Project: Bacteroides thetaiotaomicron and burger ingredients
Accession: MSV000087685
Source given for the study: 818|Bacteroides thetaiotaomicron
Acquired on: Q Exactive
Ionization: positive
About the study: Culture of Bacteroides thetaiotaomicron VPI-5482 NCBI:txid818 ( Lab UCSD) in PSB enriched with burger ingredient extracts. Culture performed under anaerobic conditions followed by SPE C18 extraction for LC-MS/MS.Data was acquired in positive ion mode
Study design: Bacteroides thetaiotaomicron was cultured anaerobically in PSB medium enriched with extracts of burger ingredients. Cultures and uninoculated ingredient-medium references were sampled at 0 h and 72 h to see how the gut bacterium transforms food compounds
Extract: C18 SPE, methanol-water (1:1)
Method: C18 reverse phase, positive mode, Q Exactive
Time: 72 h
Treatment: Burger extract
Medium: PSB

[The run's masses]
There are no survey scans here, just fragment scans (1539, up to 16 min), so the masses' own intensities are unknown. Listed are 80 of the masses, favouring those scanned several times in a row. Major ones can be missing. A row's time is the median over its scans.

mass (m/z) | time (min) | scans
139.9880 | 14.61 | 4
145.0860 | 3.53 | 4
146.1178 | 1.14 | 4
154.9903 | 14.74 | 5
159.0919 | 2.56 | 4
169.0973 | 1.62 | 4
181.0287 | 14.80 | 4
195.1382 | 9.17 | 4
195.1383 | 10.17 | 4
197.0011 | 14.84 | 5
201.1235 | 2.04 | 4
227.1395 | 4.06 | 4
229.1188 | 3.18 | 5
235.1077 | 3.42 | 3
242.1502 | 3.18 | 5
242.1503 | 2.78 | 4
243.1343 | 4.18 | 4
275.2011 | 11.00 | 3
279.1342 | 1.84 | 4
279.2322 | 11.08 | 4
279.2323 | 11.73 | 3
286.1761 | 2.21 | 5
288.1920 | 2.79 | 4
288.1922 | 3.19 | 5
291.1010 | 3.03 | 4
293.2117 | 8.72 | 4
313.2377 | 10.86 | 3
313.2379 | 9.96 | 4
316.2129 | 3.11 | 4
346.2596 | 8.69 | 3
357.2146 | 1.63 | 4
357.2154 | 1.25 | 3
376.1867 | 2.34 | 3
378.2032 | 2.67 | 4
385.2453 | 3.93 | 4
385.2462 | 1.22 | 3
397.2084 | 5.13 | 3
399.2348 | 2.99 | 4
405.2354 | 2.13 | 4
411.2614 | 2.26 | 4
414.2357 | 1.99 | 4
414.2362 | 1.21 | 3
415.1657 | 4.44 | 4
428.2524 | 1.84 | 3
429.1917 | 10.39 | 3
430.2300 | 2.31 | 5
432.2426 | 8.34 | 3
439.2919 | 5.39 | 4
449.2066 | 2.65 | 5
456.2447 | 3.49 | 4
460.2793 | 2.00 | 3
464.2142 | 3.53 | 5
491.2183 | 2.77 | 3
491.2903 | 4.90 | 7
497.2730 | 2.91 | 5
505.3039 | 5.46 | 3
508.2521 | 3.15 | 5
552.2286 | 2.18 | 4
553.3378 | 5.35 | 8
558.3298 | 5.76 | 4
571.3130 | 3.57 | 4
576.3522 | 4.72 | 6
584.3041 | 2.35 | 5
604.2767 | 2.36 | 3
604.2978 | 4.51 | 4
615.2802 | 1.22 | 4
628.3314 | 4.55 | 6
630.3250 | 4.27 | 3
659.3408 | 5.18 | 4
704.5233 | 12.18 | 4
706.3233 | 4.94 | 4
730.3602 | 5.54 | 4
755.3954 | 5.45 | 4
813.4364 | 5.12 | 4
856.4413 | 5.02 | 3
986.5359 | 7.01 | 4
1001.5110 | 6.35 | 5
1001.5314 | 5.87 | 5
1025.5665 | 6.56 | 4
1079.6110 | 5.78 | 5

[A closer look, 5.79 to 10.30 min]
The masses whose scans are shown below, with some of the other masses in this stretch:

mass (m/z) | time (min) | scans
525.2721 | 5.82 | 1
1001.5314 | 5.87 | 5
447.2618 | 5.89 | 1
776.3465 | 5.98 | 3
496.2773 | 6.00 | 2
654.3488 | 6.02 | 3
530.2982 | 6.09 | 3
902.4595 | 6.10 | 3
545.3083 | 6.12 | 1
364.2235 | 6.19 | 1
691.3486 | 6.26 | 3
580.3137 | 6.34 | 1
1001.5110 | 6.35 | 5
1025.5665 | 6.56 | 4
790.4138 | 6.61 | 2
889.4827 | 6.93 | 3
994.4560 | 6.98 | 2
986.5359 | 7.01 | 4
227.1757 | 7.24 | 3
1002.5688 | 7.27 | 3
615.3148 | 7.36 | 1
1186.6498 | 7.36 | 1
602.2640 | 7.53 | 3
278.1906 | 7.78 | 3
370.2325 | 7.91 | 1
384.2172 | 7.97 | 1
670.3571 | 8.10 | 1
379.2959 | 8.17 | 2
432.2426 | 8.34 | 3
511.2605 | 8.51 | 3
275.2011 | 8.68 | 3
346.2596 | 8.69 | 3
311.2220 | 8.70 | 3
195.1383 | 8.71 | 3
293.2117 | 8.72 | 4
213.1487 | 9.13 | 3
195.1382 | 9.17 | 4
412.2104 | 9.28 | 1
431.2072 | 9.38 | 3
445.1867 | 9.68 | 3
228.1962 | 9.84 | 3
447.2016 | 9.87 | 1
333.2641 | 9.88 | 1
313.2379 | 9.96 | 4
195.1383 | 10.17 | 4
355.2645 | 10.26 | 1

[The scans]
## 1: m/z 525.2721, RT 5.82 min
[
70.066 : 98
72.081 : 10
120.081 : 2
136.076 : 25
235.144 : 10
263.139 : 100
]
Ion formula C28H37N4O6+; adduct and structure open. (p = 0.97). Likely class: Carboxylic acids and derivatives.
Peak formulas, by exact mass: m/z 70.066 C4H8N+ | m/z 72.081 C4H10N+ | m/z 136.076 C8H10NO+ | m/z 235.144 C13H19N2O2+ | m/z 263.139 C14H19N2O3+

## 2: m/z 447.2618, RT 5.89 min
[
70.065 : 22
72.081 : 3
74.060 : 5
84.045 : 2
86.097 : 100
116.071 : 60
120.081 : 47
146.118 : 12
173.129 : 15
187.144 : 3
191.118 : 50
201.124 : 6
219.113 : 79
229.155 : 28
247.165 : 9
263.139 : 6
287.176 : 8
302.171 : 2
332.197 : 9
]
C23H35N4O5+; most likely C23H34N4O5 as [M+H]+. No structure assigned. (p = 1.00). Likely class: Polypeptides.
Peak formulas, by exact mass: m/z 70.065 C4H8N+ | m/z 74.060 C3H8NO+ | m/z 86.097 C5H12N+ | m/z 116.071 C5H10NO2+ | m/z 120.081 C8H10N+ | m/z 146.118 C7H16NO2+ | m/z 173.129 C8H17N2O2+ | m/z 191.118 C11H15N2O+ | m/z 201.124 C9H17N2O3+ | m/z 219.113 C12H15N2O2+ | m/z 229.155 C11H21N2O3+ | m/z 247.165 C11H23N2O4+ | m/z 263.139 C14H19N2O3+ | m/z 287.176 C17H23N2O2+ | m/z 332.197 C18H26N3O3+

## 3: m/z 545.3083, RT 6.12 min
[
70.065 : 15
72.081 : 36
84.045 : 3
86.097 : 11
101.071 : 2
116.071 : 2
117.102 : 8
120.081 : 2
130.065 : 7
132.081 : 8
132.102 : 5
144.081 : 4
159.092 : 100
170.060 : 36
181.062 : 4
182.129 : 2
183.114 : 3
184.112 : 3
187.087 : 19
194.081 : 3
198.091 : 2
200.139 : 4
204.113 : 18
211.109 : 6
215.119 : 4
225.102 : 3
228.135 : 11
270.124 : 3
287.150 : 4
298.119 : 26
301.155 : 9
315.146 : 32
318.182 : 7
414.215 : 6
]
C27H41N6O6+; most likely C27H40N6O6 as [M+H]+. No structure assigned. (p = 0.98).
Structure candidates for C27H40N6O6 [M+H]+, most likely first: 0.11 CC(C)CC(NC(=O)C(NC(=O)C(CCC(N)=O)NC(=O)C(N)Cc1c[nH]c2ccccc12)C(C)C)C(=O)O (in silico) | 0.06 CCC(C)C(NC(=O)C(NC(=O)C(CCC(N)=O)NC(=O)C(N)Cc1c[nH]c2ccccc12)C(C)C)C(=O)O (in silico) | 0.83 other
Peak formulas, by exact mass: m/z 70.065 C4H8N+ | m/z 72.081 C4H10N+ | m/z 86.097 C5H12N+ | m/z 117.102 C5H13N2O+ | m/z 130.065 C9H8N+ | m/z 132.081 C9H10N+ | m/z 132.102 C6H14NO2+ | m/z 144.081 C10H10N+ | m/z 159.092 C10H11N2+ | m/z 170.060 C11H8NO+ | m/z 181.062 C8H9N2O3+ | m/z 187.087 C11H11N2O+ | m/z 204.113 C11H14N3O+ | m/z 211.109 C10H15N2O3+ | m/z 215.119 C13H15N2O+ | m/z 228.135 C10H18N3O3+ | m/z 287.150 C15H19N4O2+ | m/z 298.119 C16H16N3O3+ | m/z 301.155 C17H21N2O3+ | m/z 315.146 C16H19N4O3+ | m/z 318.182 C17H24N3O3+ | m/z 414.215 C21H28N5O4+

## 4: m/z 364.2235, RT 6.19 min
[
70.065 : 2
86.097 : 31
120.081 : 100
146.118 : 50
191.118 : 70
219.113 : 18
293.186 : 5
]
C19H30N3O4+; most likely C19H29N3O4 as [M+H]+. No structure assigned. (p = 0.99). Likely class: Polypeptides.
Structure candidates for C19H29N3O4 [M+H]+, most likely first: 0.14 COC(=O)C(CC(C)C)NC(=O)C(Cc1ccccc1)NC(=O)C(C)N (in silico) | 0.86 other
Peak formulas, by exact mass: m/z 86.097 C5H12N+ | m/z 120.081 C8H10N+ | m/z 146.118 C7H16NO2+ | m/z 191.118 C11H15N2O+ | m/z 219.113 C12H15N2O2+ | m/z 293.186 C16H25N2O3+ (C3H5NO lost)

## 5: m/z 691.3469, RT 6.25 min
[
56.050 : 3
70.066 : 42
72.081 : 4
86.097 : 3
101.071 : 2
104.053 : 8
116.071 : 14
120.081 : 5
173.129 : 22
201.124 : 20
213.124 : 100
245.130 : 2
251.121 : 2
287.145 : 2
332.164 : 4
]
Ion formula C33H51N6O8S+; adduct and structure open. (p = 0.98). Likely class: Polypeptides.
Peak formulas, by exact mass: m/z 70.066 C4H8N+ | m/z 104.053 C4H10NS+ | m/z 116.071 C5H10NO2+ | m/z 120.081 C8H10N+ | m/z 173.129 C8H17N2O2+ | m/z 201.124 C9H17N2O3+ | m/z 213.124 C10H17N2O3+

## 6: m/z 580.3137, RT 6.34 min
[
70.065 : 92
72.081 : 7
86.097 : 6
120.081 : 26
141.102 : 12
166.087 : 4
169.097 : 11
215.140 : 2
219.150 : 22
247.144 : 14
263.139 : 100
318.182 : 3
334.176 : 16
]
C31H42N5O6+; most likely C31H41N5O6 as [M+H]+. No structure assigned. (p = 0.99). Likely class: Polypeptides.
Structure candidates for C31H41N5O6 [M+H]+, most likely first: 0.20 CC(NC(=O)C(NC(=O)C(N)Cc1ccccc1)C(C)C)C(=O)N1CCCC1C(=O)NC(Cc1ccccc1)C(=O)O (in silico) | 0.80 other
Peak formulas, by exact mass: m/z 70.065 C4H8N+ | m/z 72.081 C4H10N+ | m/z 86.097 C5H12N+ | m/z 120.081 C8H10N+ | m/z 141.102 C7H13N2O+ | m/z 166.087 C9H12NO2+ | m/z 169.097 C8H13N2O2+ | m/z 219.150 C13H19N2O+ | m/z 247.144 C14H19N2O2+ | m/z 263.139 C14H19N2O3+ | m/z 334.176 C17H24N3O4+

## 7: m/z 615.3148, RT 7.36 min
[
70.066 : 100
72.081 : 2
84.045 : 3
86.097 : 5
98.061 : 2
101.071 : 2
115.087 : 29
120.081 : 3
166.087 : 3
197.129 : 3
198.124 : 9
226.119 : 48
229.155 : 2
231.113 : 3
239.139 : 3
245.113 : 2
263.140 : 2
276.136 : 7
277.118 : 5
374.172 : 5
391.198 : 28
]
C30H43N6O8+; most likely C30H42N6O8 as [M+H]+. No structure assigned. (p = 0.93).
Structure candidates for C30H42N6O8 [M+H]+, most likely first: 0.18 CCC(C)C(NC(=O)C1CCC(=O)N1)C(=O)N1CCCC1C(=O)NC(CCC(N)=O)C(=O)NC(Cc1ccccc1)C(=O)O (in silico) | 0.82 other
Peak formulas, by exact mass: m/z 70.066 C4H8N+ | m/z 86.097 C5H12N+ | m/z 115.087 C5H11N2O+ | m/z 198.124 C9H16N3O2+ | m/z 226.119 C10H16N3O3+ | m/z 277.118 C14H17N2O4+ | m/z 374.172 C19H24N3O5+ | m/z 391.198 C19H27N4O5+

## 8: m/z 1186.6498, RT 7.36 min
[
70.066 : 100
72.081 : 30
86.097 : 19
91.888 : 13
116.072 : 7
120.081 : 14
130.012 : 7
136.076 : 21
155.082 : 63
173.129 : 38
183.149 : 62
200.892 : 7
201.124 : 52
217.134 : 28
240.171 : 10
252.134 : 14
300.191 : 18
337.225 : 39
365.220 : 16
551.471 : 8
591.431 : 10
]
Tentative composition C55H88N13O16+. (p = 0.61).
Peak formulas, by exact mass: m/z 70.066 C4H8N+ | m/z 72.081 C4H10N+ | m/z 86.097 C5H12N+ | m/z 116.072 C5H10NO2+ | m/z 120.081 C8H10N+ | m/z 136.076 C8H10NO+ | m/z 155.082 C7H11N2O2+ | m/z 173.129 C8H17N2O2+ | m/z 183.149 C10H19N2O+ | m/z 201.124 C9H17N2O3+ | m/z 217.134 C13H17N2O+ | m/z 240.171 C12H22N3O2+ | m/z 252.134 C12H18N3O3+ | m/z 300.191 C12H24N6O3+• | m/z 337.225 C17H29N4O3+

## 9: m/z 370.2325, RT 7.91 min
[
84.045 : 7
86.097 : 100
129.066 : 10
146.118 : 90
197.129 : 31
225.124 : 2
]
C18H32N3O5+; most likely C18H31N3O5 as [M+H]+. No structure assigned. (p = 0.81).
Structure candidates for C18H31N3O5 [M+H]+, most likely first: 0.06 CCC(C)C(NC(=O)C1CCC(=O)N1)C(=O)NC(CC(C)C)C(=O)OC (in silico) | 0.04 CCC(C)C(NC(=O)C1CCC(=O)N1)C(=O)NC(C(=O)OC)C(C)CC (in silico) | 0.90 other
Peak formulas, by exact mass: m/z 84.045 C4H6NO+ | m/z 86.097 C5H12N+ | m/z 129.066 C5H9N2O2+ | m/z 146.118 C7H16NO2+ | m/z 197.129 C10H17N2O2+

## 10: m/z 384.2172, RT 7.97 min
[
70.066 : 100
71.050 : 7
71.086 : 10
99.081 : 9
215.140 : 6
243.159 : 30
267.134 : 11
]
Formula C23H29NO4 ([M+H]+), rings plus double bonds: 10. No structure assigned.
Peak formulas, by exact mass: m/z 70.066 C4H8N+ | m/z 71.050 C4H7O+ | m/z 71.086 C5H11+ | m/z 99.081 C6H11O+ | m/z 243.159 C13H23O4+

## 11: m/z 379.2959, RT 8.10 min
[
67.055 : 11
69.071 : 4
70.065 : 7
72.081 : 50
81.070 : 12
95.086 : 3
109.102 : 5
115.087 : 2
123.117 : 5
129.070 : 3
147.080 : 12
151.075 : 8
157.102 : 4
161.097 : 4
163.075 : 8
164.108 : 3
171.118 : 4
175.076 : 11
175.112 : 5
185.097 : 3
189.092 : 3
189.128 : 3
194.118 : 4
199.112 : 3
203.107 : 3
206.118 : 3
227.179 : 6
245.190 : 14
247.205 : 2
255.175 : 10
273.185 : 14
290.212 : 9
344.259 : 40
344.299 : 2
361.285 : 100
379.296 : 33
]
C22H39N2O3+; most likely C22H38N2O3 as [M+H]+. No structure assigned. (p = 0.88).
Peak formulas, by exact mass: m/z 67.055 C5H7+ | m/z 70.065 C4H8N+ | m/z 72.081 C4H10N+ | m/z 81.070 C6H9+ | m/z 109.102 C8H13+ | m/z 123.117 C9H15+ | m/z 147.080 C10H11O+ | m/z 151.075 C9H11O2+ | m/z 163.075 C10H11O2+ | m/z 175.076 C11H11O2+ | m/z 175.112 C12H15O+ | m/z 245.190 C17H25O+ | m/z 290.212 C18H28NO2+ (C4H11NO lost) | m/z 344.259 C22H34NO2+ (H2O + NH3 lost) | m/z 361.285 C22H37N2O2+ (H2O lost) | m/z 379.296 precursor

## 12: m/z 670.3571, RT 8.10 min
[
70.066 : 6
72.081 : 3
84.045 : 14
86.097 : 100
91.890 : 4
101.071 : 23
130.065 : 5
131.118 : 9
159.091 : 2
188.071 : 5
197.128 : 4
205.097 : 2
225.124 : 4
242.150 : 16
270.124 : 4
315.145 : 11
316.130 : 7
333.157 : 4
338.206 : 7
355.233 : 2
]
Ion formula C33H48N7O8+; adduct and structure open. (p = 0.96).
Peak formulas, by exact mass: m/z 70.066 C4H8N+ | m/z 84.045 C4H6NO+ | m/z 86.097 C5H12N+ | m/z 101.071 C4H9N2O+ | m/z 130.065 C9H8N+ | m/z 131.118 C6H15N2O+ | m/z 188.071 C11H10NO2+ | m/z 242.150 C11H20N3O3+ | m/z 315.145 C16H19N4O3+ | m/z 333.157 C16H21N4O4+

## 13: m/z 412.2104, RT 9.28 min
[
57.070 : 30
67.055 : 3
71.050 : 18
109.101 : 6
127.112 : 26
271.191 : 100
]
Ion formula C17H35NO8P+; adduct and structure open. (p = 1.00). Likely class: Glycerophospholipids.
Peak formulas, by exact mass: m/z 57.070 C4H9+ | m/z 71.050 C4H7O+ | m/z 109.101 C8H13+ | m/z 127.112 C8H15O+ | m/z 271.191 C15H27O4+

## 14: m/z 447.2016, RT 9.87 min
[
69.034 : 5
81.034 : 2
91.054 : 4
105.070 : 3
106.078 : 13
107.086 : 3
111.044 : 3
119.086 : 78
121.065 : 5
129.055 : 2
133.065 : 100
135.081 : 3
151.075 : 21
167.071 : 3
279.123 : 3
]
C24H31O8+; most likely C24H30O8 as [M+H]+. No structure assigned. (p = 0.75).
Structure candidates for C24H30O8 [M+H]+, most likely first: 0.13 COc1ccc(C2OC3COC(c4ccc(C)c(C)c4)OC3C(C(O)CO)O2)cc1OC | 0.09 COc1ccc(C2OCC3OC(c4ccc(C)c(C)c4)OC(C(O)CO)C3O2)cc1OC | 0.78 other
Peak formulas, by exact mass: m/z 69.034 C4H5O+ | m/z 106.078 C8H10+• | m/z 119.086 C9H11+ | m/z 121.065 C8H9O+ | m/z 133.065 C9H9O+ | m/z 151.075 C9H11O2+

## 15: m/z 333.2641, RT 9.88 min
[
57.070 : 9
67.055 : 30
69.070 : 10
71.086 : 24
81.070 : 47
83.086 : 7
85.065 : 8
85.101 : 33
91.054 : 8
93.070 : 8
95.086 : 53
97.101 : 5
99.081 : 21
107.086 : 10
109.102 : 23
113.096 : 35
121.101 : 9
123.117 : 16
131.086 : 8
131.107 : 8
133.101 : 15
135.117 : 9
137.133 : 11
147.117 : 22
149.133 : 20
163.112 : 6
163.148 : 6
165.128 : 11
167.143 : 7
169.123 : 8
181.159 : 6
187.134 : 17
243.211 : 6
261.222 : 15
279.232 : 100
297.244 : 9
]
Level 3: related to FA 18:1;O2, with +H2O (+18.0106 Da). Ion formula C18H37O5+. Reads as water added: a hydrated form, or a less dehydrated ion of the same compound.
Peak formulas, by exact mass: m/z 57.070 C4H9+ | m/z 67.055 C5H7+ | m/z 69.070 C5H9+ | m/z 71.086 C5H11+ | m/z 81.070 C6H9+ | m/z 83.086 C6H11+ | m/z 85.065 C5H9O+ | m/z 85.101 C6H13+ | m/z 91.054 C7H7+ | m/z 93.070 C7H9+ | m/z 95.086 C7H11+ | m/z 97.101 C7H13+ | m/z 99.081 C6H11O+ | m/z 107.086 C8H11+ | m/z 109.102 C8H13+ | m/z 113.096 C7H13O+ | m/z 121.101 C9H13+ | m/z 123.117 C9H15+ | m/z 131.107 C7H15O2+ | m/z 133.101 C10H13+ | m/z 135.117 C10H15+ | m/z 137.133 C10H17+ | m/z 147.117 C11H15+ | m/z 149.133 C11H17+ | m/z 163.112 C11H15O+ | m/z 163.148 C12H19+ | m/z 165.128 C11H17O+ | m/z 167.143 C11H19O+ | m/z 169.123 C10H17O2+ | m/z 181.159 C12H21O+ | m/z 187.134 C10H19O3+ | m/z 243.211 C18H27+ | m/z 261.222 C18H29O+ | m/z 279.232 C18H31O2+ (3 H2O lost)

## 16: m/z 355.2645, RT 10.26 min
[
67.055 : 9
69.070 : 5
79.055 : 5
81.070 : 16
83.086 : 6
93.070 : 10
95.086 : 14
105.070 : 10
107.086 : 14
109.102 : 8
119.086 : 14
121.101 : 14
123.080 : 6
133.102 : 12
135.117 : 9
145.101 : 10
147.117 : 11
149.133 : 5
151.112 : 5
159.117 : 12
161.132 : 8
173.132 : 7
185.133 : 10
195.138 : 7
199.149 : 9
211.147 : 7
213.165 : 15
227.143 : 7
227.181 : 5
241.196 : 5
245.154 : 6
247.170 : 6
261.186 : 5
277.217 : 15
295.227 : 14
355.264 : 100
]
Tentative composition C24H35O2+. (p = 0.84).
Peak formulas, by exact mass: m/z 67.055 C5H7+ | m/z 69.070 C5H9+ | m/z 79.055 C6H7+ | m/z 81.070 C6H9+ | m/z 83.086 C6H11+ | m/z 93.070 C7H9+ | m/z 95.086 C7H11+ | m/z 105.070 C8H9+ | m/z 107.086 C8H11+ | m/z 109.102 C8H13+ | m/z 119.086 C9H11+ | m/z 121.101 C9H13+ | m/z 123.080 C8H11O+ | m/z 133.102 C10H13+ | m/z 135.117 C10H15+ | m/z 145.101 C11H13+ | m/z 147.117 C11H15+ | m/z 149.133 C11H17+ | m/z 151.112 C10H15O+ | m/z 159.117 C12H15+ | m/z 161.132 C12H17+ | m/z 173.132 C13H17+ | m/z 185.133 C14H17+ | m/z 195.138 C12H19O2+ | m/z 199.149 C15H19+ | m/z 211.147 C16H19+ | m/z 213.165 C16H21+ | m/z 227.143 C16H19O+ | m/z 241.196 C18H25+ | m/z 245.154 C16H21O2+ | m/z 247.170 C16H23O2+ | m/z 261.186 C17H25O2+ (C7H10 lost) | m/z 277.217 C18H29O2+ (C6H6 lost) | m/z 355.264 precursor

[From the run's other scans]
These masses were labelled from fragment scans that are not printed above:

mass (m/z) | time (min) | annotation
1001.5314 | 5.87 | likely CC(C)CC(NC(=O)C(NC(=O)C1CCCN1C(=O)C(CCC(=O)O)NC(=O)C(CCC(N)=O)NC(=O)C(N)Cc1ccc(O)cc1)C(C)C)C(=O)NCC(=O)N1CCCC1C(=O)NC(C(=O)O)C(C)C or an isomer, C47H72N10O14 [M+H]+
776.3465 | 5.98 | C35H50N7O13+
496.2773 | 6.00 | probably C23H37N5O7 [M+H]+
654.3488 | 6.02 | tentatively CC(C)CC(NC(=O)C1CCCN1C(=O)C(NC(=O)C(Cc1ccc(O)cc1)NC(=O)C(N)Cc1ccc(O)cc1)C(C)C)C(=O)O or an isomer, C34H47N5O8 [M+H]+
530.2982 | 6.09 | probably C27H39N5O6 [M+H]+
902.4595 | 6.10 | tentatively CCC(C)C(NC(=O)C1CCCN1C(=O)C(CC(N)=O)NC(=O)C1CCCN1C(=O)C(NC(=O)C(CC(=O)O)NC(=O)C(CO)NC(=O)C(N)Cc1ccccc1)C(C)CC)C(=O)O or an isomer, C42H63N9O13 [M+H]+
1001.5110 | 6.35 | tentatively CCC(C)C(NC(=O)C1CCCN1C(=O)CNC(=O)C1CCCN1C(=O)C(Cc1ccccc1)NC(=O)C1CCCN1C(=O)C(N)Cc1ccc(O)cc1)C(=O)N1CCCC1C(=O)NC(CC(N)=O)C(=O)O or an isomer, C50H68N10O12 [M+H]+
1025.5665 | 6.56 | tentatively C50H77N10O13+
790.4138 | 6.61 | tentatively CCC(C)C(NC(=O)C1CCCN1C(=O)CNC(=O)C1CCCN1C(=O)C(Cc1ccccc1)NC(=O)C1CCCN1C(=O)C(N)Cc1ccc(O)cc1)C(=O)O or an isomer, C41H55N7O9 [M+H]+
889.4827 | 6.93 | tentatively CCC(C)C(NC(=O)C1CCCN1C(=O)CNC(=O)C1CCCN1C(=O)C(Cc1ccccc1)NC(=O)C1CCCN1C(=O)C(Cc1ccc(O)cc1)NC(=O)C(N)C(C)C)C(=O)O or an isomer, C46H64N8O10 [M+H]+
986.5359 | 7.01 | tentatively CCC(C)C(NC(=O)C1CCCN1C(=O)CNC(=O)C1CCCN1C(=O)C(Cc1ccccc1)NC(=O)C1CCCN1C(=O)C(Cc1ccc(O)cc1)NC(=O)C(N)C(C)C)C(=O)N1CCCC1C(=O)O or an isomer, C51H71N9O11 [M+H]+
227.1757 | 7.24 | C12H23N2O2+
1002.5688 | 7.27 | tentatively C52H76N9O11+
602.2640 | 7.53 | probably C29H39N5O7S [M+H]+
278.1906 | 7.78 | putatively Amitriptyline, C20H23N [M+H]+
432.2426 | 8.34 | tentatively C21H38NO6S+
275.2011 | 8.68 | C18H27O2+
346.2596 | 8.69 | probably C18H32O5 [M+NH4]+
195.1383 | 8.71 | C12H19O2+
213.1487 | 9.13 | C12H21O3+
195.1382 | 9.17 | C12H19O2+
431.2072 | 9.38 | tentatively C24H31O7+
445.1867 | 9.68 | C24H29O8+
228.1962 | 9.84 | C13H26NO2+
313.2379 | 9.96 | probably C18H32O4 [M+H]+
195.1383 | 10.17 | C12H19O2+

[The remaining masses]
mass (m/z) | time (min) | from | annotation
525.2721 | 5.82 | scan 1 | C28H37N4O6+
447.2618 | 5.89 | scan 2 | probably C23H34N4O5 [M+H]+
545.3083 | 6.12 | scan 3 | probably C27H40N6O6 [M+H]+
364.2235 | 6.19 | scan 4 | probably C19H29N3O4 [M+H]+
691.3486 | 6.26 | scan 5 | C33H51N6O8S+
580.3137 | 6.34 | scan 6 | probably C31H41N5O6 [M+H]+
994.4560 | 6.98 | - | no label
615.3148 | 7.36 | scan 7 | probably C30H42N6O8 [M+H]+
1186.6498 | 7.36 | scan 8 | tentatively C55H88N13O16+
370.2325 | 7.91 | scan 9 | probably C18H31N3O5 [M+H]+
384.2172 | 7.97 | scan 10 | probably C23H29NO4 [M+H]+
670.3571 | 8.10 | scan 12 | C33H48N7O8+
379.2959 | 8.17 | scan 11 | probably C22H38N2O3 [M+H]+
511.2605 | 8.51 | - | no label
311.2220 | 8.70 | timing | probably [M+H-H2O]+ of the molecule that gives 346.2596 (C18H32O5)
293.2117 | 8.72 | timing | probably [M+H-2H2O]+ of the molecule that gives 346.2596 (C18H32O5)
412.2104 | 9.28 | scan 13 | C17H35NO8P+
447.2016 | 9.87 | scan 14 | probably C24H30O8 [M+H]+
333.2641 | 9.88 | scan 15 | C18H37O5+
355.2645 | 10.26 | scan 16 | tentatively C24H35O2+

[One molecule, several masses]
- At 8.69 min, 3 masses probably come from one molecule, C18H32O5: 346.2596 [M+NH4]+, 311.2220 [M+H-H2O]+ and 293.2117 [M+H-2H2O]+.